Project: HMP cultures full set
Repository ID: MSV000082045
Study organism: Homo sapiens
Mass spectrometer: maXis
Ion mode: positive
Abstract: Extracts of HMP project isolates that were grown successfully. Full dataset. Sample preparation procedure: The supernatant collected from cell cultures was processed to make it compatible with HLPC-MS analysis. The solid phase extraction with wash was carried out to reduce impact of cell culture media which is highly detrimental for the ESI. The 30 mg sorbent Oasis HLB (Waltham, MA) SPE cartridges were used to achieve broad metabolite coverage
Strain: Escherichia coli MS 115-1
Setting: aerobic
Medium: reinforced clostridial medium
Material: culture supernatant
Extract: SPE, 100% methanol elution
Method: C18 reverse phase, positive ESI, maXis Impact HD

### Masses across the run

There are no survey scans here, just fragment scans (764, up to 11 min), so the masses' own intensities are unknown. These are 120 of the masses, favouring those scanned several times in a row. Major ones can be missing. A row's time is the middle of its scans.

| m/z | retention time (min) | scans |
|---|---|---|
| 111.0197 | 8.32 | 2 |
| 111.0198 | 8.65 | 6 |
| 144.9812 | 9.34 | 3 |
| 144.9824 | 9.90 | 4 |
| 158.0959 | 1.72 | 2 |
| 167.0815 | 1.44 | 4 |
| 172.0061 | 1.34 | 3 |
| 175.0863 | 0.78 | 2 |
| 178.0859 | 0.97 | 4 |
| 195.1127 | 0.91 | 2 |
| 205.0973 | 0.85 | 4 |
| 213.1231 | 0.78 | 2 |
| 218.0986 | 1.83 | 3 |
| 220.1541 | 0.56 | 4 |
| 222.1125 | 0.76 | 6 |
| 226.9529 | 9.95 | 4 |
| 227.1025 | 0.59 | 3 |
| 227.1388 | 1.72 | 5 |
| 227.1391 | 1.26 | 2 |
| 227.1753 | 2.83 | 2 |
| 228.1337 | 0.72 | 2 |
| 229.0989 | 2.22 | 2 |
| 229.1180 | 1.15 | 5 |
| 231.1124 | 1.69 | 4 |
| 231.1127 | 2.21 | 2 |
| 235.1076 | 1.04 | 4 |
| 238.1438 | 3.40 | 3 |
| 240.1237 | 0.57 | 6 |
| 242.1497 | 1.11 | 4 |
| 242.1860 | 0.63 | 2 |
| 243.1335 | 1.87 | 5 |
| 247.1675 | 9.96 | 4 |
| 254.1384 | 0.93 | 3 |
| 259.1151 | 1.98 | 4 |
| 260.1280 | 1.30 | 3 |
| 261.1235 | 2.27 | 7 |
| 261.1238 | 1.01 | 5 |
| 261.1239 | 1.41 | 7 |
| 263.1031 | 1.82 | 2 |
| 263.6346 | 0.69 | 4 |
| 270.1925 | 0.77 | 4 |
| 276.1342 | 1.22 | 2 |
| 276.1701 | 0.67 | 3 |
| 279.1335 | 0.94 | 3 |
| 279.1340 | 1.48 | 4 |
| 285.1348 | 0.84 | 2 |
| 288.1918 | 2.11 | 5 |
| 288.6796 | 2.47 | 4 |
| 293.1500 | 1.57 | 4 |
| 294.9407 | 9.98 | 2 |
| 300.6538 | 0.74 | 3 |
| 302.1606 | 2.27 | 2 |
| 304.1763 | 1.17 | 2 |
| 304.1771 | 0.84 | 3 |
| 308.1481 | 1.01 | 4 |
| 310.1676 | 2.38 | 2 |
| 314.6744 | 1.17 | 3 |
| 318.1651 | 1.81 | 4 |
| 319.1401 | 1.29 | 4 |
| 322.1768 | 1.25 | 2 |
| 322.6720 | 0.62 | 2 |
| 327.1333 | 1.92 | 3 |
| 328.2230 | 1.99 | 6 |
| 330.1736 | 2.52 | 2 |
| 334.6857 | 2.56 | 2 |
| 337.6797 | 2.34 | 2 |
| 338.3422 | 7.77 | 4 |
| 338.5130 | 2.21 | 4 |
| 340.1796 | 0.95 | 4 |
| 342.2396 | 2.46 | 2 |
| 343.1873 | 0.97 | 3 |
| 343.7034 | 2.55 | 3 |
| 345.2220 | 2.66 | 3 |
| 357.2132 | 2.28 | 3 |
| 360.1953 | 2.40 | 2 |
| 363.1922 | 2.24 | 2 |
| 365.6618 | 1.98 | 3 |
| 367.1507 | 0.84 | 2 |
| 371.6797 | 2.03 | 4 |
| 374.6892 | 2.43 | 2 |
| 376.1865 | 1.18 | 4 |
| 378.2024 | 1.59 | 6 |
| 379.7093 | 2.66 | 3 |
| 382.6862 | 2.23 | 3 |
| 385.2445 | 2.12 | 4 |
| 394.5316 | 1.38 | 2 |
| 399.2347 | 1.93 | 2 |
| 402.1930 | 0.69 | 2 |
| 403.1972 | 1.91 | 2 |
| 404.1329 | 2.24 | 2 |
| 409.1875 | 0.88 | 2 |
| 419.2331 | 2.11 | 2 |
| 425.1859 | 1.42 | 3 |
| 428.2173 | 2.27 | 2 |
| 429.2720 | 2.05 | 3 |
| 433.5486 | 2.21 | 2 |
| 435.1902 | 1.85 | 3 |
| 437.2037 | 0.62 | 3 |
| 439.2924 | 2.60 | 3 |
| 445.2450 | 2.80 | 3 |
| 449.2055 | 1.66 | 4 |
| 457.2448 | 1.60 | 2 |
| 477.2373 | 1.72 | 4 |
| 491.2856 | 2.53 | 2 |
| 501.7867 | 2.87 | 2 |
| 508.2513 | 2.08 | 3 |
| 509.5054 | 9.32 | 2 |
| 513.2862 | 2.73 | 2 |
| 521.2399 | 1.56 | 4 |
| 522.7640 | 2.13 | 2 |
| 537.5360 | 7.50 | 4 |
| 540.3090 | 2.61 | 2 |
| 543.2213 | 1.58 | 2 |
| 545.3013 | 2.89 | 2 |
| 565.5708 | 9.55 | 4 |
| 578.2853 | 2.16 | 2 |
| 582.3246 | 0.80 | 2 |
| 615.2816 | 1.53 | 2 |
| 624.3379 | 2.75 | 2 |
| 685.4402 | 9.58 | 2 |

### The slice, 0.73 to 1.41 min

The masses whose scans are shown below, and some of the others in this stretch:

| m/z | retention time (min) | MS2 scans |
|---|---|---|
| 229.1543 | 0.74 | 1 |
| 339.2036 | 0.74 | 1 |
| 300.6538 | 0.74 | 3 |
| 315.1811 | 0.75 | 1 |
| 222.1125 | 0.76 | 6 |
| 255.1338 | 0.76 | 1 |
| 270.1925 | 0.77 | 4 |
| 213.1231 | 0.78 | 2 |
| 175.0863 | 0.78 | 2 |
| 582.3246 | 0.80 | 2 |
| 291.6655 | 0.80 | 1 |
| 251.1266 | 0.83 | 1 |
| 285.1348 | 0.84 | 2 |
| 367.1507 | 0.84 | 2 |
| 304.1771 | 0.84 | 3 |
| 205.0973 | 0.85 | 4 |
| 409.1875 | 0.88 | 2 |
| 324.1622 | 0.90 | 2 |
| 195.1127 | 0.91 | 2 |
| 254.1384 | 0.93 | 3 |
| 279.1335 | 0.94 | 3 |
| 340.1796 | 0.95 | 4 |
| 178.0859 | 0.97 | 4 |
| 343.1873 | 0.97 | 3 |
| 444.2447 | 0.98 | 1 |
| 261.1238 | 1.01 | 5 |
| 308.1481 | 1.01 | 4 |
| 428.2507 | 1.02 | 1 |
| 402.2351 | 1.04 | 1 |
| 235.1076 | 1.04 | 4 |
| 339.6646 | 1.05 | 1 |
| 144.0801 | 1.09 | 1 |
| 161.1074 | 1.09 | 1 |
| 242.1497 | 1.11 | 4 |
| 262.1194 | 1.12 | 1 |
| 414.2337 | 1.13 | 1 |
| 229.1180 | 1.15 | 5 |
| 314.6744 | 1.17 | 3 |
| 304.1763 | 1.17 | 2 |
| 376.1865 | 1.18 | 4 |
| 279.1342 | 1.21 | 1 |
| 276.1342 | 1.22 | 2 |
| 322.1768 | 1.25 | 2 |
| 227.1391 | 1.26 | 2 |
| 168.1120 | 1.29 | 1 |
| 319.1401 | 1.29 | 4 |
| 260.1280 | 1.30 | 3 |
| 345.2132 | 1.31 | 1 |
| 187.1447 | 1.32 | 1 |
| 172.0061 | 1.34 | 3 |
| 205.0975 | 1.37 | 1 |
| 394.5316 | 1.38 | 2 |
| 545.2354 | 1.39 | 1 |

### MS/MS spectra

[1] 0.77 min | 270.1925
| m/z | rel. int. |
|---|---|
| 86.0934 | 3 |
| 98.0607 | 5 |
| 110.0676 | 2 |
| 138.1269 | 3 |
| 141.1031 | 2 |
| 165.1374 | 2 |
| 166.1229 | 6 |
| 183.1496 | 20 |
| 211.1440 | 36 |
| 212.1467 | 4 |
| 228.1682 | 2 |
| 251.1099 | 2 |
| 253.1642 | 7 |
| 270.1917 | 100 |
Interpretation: Tentatively cyclo(L-Leu-Arg), CC(C)CC1NC(=O)C(CCCNC(=N)N)NC1=O or a related isomer (C12H23N5O2, [M+H]+).
Structure candidates for C12H23N5O2 [M+H]+, most likely first: cyclo(L-Leu-Arg), CC(C)CC1NC(=O)C(CCCNC(=N)N)NC1=O, p=0.44; CCC(C)C1NC(=O)C(CCCNC(=N)N)NC1=O (in silico), p=0.07; none of these, p=0.49
Peaks: 270.1917 precursor; 253.1642 C12H21N4O2+; 211.1440 C11H19N2O2+; 183.1496 C10H19N2O+; 166.1229 C10H16NO+; 165.1374 C10H17N2+; 141.1031 C7H13N2O+; 138.1269 C9H16N+; 98.0607 C5H8NO+

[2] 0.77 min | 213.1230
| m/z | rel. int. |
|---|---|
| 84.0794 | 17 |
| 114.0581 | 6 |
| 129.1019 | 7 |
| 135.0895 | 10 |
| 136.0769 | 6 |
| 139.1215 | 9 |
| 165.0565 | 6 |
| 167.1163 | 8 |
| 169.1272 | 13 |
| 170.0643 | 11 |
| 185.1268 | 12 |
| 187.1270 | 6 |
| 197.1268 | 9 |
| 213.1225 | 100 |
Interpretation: Ion formula probably C10H17N2O3+.

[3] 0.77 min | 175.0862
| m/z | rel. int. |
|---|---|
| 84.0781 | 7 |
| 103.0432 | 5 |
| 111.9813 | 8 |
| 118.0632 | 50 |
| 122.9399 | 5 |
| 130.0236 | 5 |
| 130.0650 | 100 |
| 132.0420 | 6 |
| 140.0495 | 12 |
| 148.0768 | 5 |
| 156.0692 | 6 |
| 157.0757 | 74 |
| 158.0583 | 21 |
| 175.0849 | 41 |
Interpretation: C10H11N2O+; most likely C10H10N2O as [M+H]+. No structure assigned. A better scan would help confirm this.
Structure candidates for C10H10N2O [M+H]+, most likely first: 2-amino-1-(1H-indol-3-yl)ethanone, NCC(=O)c1c[nH]c2ccccc12, p=0.31; none of these, p=0.69
Peaks: 175.0849 precursor; 158.0583 C10H8NO+; 157.0757 C10H9N2+; 140.0495 C10H6N+; 130.0650 C9H8N+

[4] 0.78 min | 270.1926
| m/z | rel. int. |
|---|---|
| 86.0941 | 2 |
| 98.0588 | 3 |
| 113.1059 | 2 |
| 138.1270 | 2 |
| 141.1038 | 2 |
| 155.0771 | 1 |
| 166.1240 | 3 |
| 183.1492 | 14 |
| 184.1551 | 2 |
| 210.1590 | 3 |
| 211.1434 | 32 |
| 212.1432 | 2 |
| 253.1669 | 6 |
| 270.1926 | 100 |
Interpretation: Tentatively cyclo(L-Leu-Arg), CC(C)CC1NC(=O)C(CCCNC(=N)N)NC1=O or a related isomer (C12H23N5O2, [M+H]+).
Structure candidates for C12H23N5O2 [M+H]+, most likely first: cyclo(L-Leu-Arg), CC(C)CC1NC(=O)C(CCCNC(=N)N)NC1=O, p=0.36; CCC(C)C1NC(=O)C(CCCNC(=N)N)NC1=O (in silico), p=0.08; none of these, p=0.56
Peaks: 270.1926 precursor; 253.1669 C12H21N4O2+; 211.1434 C11H19N2O2+; 210.1590 C11H20N3O+; 183.1492 C10H19N2O+; 138.1270 C9H16N+; 113.1059 C6H13N2+; 98.0588 C5H8NO+

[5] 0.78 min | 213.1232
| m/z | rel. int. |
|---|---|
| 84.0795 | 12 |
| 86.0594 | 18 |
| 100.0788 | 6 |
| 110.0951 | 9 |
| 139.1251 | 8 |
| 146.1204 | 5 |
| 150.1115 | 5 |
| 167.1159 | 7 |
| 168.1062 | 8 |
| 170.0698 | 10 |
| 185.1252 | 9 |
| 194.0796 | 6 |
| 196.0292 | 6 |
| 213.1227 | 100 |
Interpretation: C10H17N2O3+; most likely C10H16N2O3 as [M+H]+. No structure assigned.

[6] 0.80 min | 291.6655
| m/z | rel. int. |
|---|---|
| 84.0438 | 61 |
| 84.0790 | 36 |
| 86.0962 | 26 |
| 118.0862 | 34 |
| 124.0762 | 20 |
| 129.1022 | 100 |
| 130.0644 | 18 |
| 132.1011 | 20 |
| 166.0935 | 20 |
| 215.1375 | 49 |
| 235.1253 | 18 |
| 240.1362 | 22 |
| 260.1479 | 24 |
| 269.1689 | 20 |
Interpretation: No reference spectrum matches. No formula scored well. Low-mass fragments fit 86.0962 C5H12N+, 84.0438 C4H6NO+. Often a marker: 86.0962 (leucine or isoleucine immonium), 84.0438 (glutamate or glutamine fragment); isomers are possible.

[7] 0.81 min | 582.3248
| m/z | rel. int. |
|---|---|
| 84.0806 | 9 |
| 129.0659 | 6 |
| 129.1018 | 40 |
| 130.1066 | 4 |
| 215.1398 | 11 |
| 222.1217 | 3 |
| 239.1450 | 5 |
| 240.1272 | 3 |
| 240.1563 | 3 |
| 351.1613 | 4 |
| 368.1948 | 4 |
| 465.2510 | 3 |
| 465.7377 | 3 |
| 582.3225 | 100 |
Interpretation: C26H44N7O8+; most likely C26H43N7O8 as [M+H]+. No structure assigned. A better scan would help confirm this.
Structure candidates for C26H43N7O8 [M+H]+, most likely first: CC(C)C(NC(=O)C1CCCN1C(=O)C(CCCCN)NC(=O)C(CCC(N)=O)NC(=O)C1CCC(=O)N1)C(=O)O (in silico), p=0.15; none of these, p=0.85
Peaks: 582.3225 precursor; 351.1613 C11H23N6O7+; 239.1450 C6H19N6O4+; 215.1398 C10H19N2O3+; 129.1018 C6H13N2O+; 129.0659 C5H9N2O2+; 84.0806 C5H10N+

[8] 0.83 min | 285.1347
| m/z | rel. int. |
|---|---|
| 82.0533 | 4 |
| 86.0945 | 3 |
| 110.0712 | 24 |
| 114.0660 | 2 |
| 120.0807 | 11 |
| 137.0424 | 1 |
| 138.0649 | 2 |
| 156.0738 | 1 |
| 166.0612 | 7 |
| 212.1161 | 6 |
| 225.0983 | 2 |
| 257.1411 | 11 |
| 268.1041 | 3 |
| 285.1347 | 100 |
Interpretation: Tentatively CYCLO(-HIS-PHE), O=C1NC(Cc2cnc[nH]2)C(=O)NC1Cc1ccccc1 or a related isomer (C15H16N4O2, [M+H]+).
Peaks: 285.1347 precursor; 212.1161 C13H14N3+; 166.0612 C7H8N3O2+; 138.0649 C6H8N3O+; 114.0660 C4H8N3O+; 110.0712 C5H8N3+

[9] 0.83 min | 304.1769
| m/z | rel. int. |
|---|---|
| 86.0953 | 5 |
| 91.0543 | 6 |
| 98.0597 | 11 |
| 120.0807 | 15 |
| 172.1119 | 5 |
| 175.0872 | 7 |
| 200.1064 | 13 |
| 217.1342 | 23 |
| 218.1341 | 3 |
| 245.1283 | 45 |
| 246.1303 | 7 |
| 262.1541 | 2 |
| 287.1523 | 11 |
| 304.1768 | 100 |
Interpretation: [M+H]+ of C15H21N5O2; probably N=C(N)NCCCC1NC(=O)C(Cc2ccccc2)NC1=O or a near isomer. Class: Carboxylic acids and derivatives.
Peaks: 304.1768 precursor; 262.1541 C14H20N3O2+; 245.1283 C14H17N2O2+; 217.1342 C13H17N2O+; 200.1064 C13H14NO+; 175.0872 C10H11N2O+; 172.1119 C12H14N+; 98.0597 C5H8NO+; 91.0543 C7H7+; 86.0953 C5H12N+

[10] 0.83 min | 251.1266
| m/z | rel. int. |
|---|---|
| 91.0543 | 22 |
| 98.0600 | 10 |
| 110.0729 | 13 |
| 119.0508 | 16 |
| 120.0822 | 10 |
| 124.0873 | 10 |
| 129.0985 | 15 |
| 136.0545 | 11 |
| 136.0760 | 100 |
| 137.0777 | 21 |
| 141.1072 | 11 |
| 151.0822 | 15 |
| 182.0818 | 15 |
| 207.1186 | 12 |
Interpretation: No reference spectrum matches. No formula scored well. Low-mass fragments fit 91.0543 C7H7+. Often a marker: 91.0543 (benzyl or tropylium); isomers are possible.

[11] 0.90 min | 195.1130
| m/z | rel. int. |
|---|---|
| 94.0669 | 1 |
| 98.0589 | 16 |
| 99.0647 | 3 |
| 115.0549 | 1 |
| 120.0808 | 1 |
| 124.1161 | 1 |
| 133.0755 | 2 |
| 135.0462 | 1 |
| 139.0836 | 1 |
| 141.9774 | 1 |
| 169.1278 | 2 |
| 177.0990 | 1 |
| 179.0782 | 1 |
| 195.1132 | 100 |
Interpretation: Ion formula probably C10H15N2O2+.
Peaks: 195.1132 precursor; 133.0755 C8H9N2+; 115.0549 C9H7+; 98.0589 C5H8NO+

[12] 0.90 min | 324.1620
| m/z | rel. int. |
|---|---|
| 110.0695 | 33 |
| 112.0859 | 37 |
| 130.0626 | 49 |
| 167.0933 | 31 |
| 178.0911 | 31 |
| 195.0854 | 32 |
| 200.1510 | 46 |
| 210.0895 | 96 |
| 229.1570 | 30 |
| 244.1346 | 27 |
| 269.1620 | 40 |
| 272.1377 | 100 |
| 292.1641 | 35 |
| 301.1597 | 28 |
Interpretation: Ion formula probably C20H22NO3+. A better scan would help confirm this. Much of the strong signal is not assigned to this ion.

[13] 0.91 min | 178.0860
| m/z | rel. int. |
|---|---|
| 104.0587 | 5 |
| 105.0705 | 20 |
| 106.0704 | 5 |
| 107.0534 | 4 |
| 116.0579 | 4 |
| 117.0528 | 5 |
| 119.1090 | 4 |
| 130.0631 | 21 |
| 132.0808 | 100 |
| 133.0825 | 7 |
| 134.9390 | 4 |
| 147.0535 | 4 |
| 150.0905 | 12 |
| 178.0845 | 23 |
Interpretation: The ion is C10H12NO2+. A better scan would help confirm this.
Structure candidates for C10H11NO2 [M+H]+, most likely first: 1,2,3,4-Tetrahydroisoquinoline-3-carboxylic acid, O=C(O)C1Cc2ccccc2CN1, p=0.17; none of these, p=0.83
Peaks: 178.0845 precursor; 150.0905 C9H12NO+; 132.0808 C9H10N+; 105.0705 C8H9+

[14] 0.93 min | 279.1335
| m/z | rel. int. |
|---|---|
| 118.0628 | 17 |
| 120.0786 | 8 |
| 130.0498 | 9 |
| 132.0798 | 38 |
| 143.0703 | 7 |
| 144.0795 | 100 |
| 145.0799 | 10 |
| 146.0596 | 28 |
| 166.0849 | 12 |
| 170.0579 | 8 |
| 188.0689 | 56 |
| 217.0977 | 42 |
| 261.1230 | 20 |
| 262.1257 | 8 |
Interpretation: Tentatively CC(NC(Cc1c[nH]c2ccccc12)C(=O)O)C(O)O or a related isomer (C14H18N2O4, [M+H]+).
Structure candidates for C14H18N2O4 [M+H]+, most likely first: CC(NC(Cc1c[nH]c2ccccc12)C(=O)O)C(O)O, p=0.10; none of these, p=0.90
Peaks: 261.1230 C14H17N2O3+; 217.0977 C12H13N2O2+; 188.0689 C11H10NO2+; 166.0849 C9H12NO2+; 146.0596 C9H8NO+; 144.0795 C10H10N+; 143.0703 C7H11O3+; 132.0798 C9H10N+; 130.0498 C5H8NO3+

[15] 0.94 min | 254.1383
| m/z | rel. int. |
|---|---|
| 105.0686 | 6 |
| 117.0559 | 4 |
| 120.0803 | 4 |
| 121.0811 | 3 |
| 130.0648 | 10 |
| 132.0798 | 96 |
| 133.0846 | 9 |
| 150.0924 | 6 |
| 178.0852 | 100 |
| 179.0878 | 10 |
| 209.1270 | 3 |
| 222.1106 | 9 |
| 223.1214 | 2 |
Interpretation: C13H20NO4+; most likely C13H19NO4 as [M+H]+. No structure assigned.
Peaks: 222.1106 C12H16NO3+; 178.0852 C10H12NO2+; 132.0798 C9H10N+; 130.0648 C9H8N+; 105.0686 C8H9+

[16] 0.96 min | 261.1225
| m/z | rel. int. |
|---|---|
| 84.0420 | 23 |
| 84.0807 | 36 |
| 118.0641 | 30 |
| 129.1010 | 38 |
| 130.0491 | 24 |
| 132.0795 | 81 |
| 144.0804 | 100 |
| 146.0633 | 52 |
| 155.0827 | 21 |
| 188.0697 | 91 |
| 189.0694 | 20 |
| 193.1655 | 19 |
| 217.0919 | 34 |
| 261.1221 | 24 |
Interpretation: Appears at about the same time as scan 14, and together they fit one molecule, C14H18N2O4, as [M+H]+ there and [M+H-H2O]+ here. The ion is then C14H17N2O3+.
Structure candidates for C14H16N2O3 [M+H]+, most likely first: 3-(1H-indol-3-yl)-2-(2-oxopropylamino)propanoic acid, CC(=O)CNC(Cc1c[nH]c2ccccc12)C(=O)O, p=0.15; none of these, p=0.85
Peaks: 261.1221 precursor; 188.0697 C11H10NO2+; 144.0804 C10H10N+; 132.0795 C9H10N+; 130.0491 C5H8NO3+; 129.1010 C6H13N2O+; 118.0641 C8H8N+; 84.0807 C5H10N+

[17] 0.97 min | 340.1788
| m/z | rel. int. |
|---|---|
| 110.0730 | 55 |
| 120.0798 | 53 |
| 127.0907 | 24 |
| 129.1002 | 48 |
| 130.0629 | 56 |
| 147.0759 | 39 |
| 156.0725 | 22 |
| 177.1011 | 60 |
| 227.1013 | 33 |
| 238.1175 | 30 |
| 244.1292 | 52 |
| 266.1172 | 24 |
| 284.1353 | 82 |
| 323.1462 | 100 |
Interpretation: Ion formula probably C18H22N5O2+. A better scan would help confirm this.

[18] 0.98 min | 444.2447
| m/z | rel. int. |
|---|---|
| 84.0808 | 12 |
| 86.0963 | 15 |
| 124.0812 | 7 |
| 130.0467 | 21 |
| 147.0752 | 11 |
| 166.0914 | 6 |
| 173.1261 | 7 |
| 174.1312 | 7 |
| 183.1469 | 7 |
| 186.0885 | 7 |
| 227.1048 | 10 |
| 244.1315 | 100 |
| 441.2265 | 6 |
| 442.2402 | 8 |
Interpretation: C19H34N5O7+; most likely C19H33N5O7 as [M+H]+. No structure assigned. A better scan would help confirm this.
Peaks: 244.1315 C15H18NO2+; 147.0752 C5H11N2O3+; 86.0963 C5H12N+; 84.0808 C5H10N+

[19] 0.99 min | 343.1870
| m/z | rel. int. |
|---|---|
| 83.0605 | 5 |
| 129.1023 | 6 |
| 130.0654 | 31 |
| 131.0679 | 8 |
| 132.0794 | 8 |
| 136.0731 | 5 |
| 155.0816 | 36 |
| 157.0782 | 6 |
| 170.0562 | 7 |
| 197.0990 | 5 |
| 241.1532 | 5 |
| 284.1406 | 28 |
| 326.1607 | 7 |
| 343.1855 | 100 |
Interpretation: Ion formula probably C17H23N6O2+. A better scan would help confirm this.
Structure candidates for C17H22N6O2 [M+H]+, most likely first: NC(N)=NCCCC1NC(=O)C(Cc2c[nH]c3ccccc23)NC1=O, p=0.11; none of these, p=0.89
Peaks: 343.1855 precursor; 326.1607 C17H20N5O2+; 284.1406 C16H18N3O2+; 241.1532 C10H19N5O2+•; 155.0816 C7H11N2O2+; 136.0731 C6H8N4+•; 132.0794 C9H10N+; 130.0654 C9H8N+; 129.1023 C6H13N2O+; 83.0605 C4H7N2+

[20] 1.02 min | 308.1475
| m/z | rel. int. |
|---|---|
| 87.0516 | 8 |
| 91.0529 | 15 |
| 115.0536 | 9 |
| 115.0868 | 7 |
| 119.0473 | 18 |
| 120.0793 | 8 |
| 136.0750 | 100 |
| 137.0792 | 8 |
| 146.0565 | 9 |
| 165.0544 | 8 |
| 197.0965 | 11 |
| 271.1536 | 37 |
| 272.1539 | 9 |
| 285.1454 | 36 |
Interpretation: C16H22NO5+; most likely C16H21NO5 as [M+H]+. No structure assigned. A better scan would help confirm this.
Structure candidates for C16H21NO5 [M+H]+, most likely first: 3-(4-hydroxyphenyl)-2-(3-oxoheptanoylamino)propanoic acid, CCCCC(=O)CC(=O)NC(Cc1ccc(O)cc1)C(=O)O, p=0.24; none of these, p=0.76
Peaks: 197.0965 C14H13O+; 165.0544 C9H9O3+; 136.0750 C8H10NO+; 115.0536 C9H7+; 91.0529 C7H7+

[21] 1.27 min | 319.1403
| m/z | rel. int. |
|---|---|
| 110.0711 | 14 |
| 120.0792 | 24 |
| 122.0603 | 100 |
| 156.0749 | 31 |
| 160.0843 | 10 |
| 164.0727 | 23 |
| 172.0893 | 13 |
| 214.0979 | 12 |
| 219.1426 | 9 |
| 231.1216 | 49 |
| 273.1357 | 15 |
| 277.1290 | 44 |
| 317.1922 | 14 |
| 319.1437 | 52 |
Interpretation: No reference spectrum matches. No formula scored well. Precursor loses C2H2O to 277.1290, CH2O2 to 273.1357. Low-mass fragments fit 122.0603 C7H8NO+.

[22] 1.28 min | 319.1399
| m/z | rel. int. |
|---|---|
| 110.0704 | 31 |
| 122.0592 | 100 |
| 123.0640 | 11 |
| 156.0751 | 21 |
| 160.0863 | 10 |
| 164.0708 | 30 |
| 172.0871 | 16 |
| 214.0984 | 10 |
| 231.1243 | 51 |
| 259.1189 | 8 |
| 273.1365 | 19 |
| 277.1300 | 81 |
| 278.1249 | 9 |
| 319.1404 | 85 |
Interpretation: C15H19N4O4+; most likely C15H18N4O4 as [M+H]+. No structure assigned.
Structure candidates for C15H18N4O4 [M+H]+, most likely first: CC(=O)c1cccn1CCC(=O)NC(Cc1cnc[nH]1)C(=O)O (in silico), p=0.17; none of these, p=0.83
Peaks: 319.1404 precursor; 259.1189 C13H15N4O2+; 231.1243 C12H15N4O+; 172.0871 C10H10N3+; 164.0708 C9H10NO2+; 160.0863 C9H10N3+; 156.0751 C6H10N3O2+; 122.0592 C7H8NO+; 110.0704 C5H8N3+

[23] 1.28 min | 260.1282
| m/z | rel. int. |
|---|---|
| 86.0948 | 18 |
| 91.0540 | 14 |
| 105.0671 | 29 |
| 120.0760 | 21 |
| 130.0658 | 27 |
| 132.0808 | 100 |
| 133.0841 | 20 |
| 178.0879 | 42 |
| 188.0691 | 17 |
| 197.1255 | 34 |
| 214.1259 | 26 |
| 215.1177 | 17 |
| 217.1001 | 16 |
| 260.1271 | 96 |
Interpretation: C15H18NO3+; most likely C15H17NO3 as [M+H]+. No structure assigned.

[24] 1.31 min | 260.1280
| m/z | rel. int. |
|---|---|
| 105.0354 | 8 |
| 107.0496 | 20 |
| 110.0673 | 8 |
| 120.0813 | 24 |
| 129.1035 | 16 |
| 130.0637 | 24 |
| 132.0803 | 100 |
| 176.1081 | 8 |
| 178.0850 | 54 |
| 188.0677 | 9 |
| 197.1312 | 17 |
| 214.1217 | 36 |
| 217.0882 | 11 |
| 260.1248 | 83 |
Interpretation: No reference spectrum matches. Formula candidates: C15H18NO3+ 0.94. The first would be C15H17NO3 as [M+H]+. Under C15H18NO3+: assigned ions: 214.1217 C14H16NO+, 178.0850 C10H12NO2+, 132.0803 C9H10N+, 130.0637 C9H8N+, 107.0496 C7H7O+. Precursor loses CH2O2 to 214.1217.

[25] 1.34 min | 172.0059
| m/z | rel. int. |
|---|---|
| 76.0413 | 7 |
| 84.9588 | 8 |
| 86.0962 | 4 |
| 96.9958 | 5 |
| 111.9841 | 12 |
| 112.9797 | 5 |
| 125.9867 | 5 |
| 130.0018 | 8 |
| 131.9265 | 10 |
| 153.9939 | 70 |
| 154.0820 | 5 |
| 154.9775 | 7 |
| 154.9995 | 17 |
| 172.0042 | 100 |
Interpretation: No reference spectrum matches. No formula scored well. Precursor loses H2O to 153.9939, C2H4O2 to 111.9841.

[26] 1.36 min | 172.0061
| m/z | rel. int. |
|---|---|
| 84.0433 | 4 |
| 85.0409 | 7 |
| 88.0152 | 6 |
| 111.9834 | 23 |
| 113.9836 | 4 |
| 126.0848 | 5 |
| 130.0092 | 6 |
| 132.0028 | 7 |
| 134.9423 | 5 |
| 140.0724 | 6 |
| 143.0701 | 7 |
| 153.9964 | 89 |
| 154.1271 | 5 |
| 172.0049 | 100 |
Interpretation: C6H6NO3S+; most likely C6H5NO3S as [M+H]+. No structure assigned. A better scan would help confirm this.
Structure candidates for C6H5NO3S [M+H]+, most likely first: 2-acetyl-1,3-thiazole-4-carboxylic acid, CC(=O)c1nc(C(=O)O)cs1, p=0.33; none of these, p=0.67
Peaks: 172.0049 precursor; 153.9964 C6H4NO2S+; 84.0433 C4H6NO+

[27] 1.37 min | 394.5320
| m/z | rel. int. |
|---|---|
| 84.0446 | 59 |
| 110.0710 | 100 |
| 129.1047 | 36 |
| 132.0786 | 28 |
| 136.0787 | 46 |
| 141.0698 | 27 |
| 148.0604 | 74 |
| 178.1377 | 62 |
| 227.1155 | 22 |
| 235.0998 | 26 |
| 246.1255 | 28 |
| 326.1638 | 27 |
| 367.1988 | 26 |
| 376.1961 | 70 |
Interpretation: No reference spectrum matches. No formula scored well. Low-mass fragments fit 141.0698 C11H9+, 84.0446 C4H6NO+. Often a marker: 84.0446 (glutamate or glutamine fragment); isomers are possible.

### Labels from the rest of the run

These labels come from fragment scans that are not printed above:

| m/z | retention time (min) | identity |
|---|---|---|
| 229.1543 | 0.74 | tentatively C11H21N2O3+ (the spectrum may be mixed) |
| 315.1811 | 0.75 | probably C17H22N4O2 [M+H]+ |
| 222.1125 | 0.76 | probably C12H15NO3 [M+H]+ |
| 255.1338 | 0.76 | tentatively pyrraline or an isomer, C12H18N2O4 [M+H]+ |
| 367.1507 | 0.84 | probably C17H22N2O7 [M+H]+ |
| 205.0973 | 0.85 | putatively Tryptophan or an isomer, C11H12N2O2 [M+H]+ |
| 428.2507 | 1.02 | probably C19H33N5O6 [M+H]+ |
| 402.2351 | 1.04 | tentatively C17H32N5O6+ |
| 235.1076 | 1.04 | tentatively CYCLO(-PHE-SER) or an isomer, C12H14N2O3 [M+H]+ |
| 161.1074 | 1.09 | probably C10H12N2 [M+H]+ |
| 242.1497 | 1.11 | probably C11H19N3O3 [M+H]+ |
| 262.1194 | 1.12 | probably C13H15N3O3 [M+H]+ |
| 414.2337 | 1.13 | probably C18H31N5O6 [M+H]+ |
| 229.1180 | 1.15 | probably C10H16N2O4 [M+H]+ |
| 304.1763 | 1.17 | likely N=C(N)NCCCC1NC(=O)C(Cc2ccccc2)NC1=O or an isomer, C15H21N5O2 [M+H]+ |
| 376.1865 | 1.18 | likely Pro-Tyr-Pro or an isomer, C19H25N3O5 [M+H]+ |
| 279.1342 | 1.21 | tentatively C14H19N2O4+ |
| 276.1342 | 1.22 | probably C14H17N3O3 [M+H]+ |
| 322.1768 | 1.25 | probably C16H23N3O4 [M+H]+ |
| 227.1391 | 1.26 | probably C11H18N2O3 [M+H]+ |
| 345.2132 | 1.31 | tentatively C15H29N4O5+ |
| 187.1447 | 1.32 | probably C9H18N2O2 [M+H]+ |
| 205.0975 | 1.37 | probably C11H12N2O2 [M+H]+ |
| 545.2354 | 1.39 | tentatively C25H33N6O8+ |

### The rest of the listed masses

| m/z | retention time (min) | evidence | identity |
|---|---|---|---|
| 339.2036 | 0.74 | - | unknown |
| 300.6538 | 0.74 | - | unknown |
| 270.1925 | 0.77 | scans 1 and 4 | tentatively cyclo(L-Leu-Arg) or an isomer, C12H23N5O2 [M+H]+ |
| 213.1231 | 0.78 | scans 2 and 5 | probably C10H16N2O3 [M+H]+ |
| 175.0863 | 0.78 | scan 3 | probably C10H10N2O [M+H]+ |
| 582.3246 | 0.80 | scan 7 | probably C26H43N7O8 [M+H]+ |
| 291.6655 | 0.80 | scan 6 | unknown |
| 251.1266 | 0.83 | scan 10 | unknown |
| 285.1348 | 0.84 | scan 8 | tentatively CYCLO(-HIS-PHE) or an isomer, C15H16N4O2 [M+H]+ |
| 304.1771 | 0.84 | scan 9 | likely N=C(N)NCCCC1NC(=O)C(Cc2ccccc2)NC1=O or an isomer, C15H21N5O2 [M+H]+ |
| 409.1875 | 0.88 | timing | probably [2M+H]+ of the molecule that gives 205.0973 (putatively Tryptophan or an isomer) |
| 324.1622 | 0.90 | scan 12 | tentatively C20H22NO3+ (the spectrum may be mixed) |
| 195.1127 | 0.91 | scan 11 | tentatively C10H15N2O2+ |
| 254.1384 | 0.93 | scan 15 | probably C13H19NO4 [M+H]+ |
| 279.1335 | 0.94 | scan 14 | tentatively CC(NC(Cc1c[nH]c2ccccc12)C(=O)O)C(O)O or an isomer, C14H18N2O4 [M+H]+ |
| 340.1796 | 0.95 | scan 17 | tentatively C18H22N5O2+ |
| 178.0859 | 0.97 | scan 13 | probably C10H12NO2+ |
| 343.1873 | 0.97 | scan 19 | tentatively C17H23N6O2+ |
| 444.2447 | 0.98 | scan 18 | probably C19H33N5O7 [M+H]+ |
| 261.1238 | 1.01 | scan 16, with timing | probably [M+H-H2O]+ of the molecule that gives 279.1335 (tentatively CC(NC(Cc1c[nH]c2ccccc12)C(=O)O)C(O)O or an isomer) |
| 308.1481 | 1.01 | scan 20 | probably C16H21NO5 [M+H]+ |
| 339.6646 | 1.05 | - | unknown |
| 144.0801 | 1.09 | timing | probably [M+H-NH3]+ of the molecule that gives 161.1074 (C10H12N2) |
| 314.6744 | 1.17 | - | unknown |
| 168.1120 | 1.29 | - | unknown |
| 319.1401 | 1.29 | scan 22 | probably C15H18N4O4 [M+H]+ |
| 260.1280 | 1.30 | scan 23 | probably C15H17NO3 [M+H]+ |
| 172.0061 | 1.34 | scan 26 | probably C6H5NO3S [M+H]+ |
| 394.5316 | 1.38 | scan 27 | unknown |

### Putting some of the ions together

- At 0.85 min, 2 masses probably come from one molecule, putatively Tryptophan or an isomer (C11H12N2O2): 205.0973 [M+H]+ and 409.1875 [2M+H]+.
- At 0.94 min, 2 masses probably come from one molecule, tentatively CC(NC(Cc1c[nH]c2ccccc12)C(=O)O)C(O)O or an isomer (C14H18N2O4): 279.1335 [M+H]+ and 261.1238 [M+H-H2O]+.
- At 1.09 min, 2 masses probably come from one molecule, C10H12N2: 161.1074 [M+H]+ and 144.0801 [M+H-NH3]+.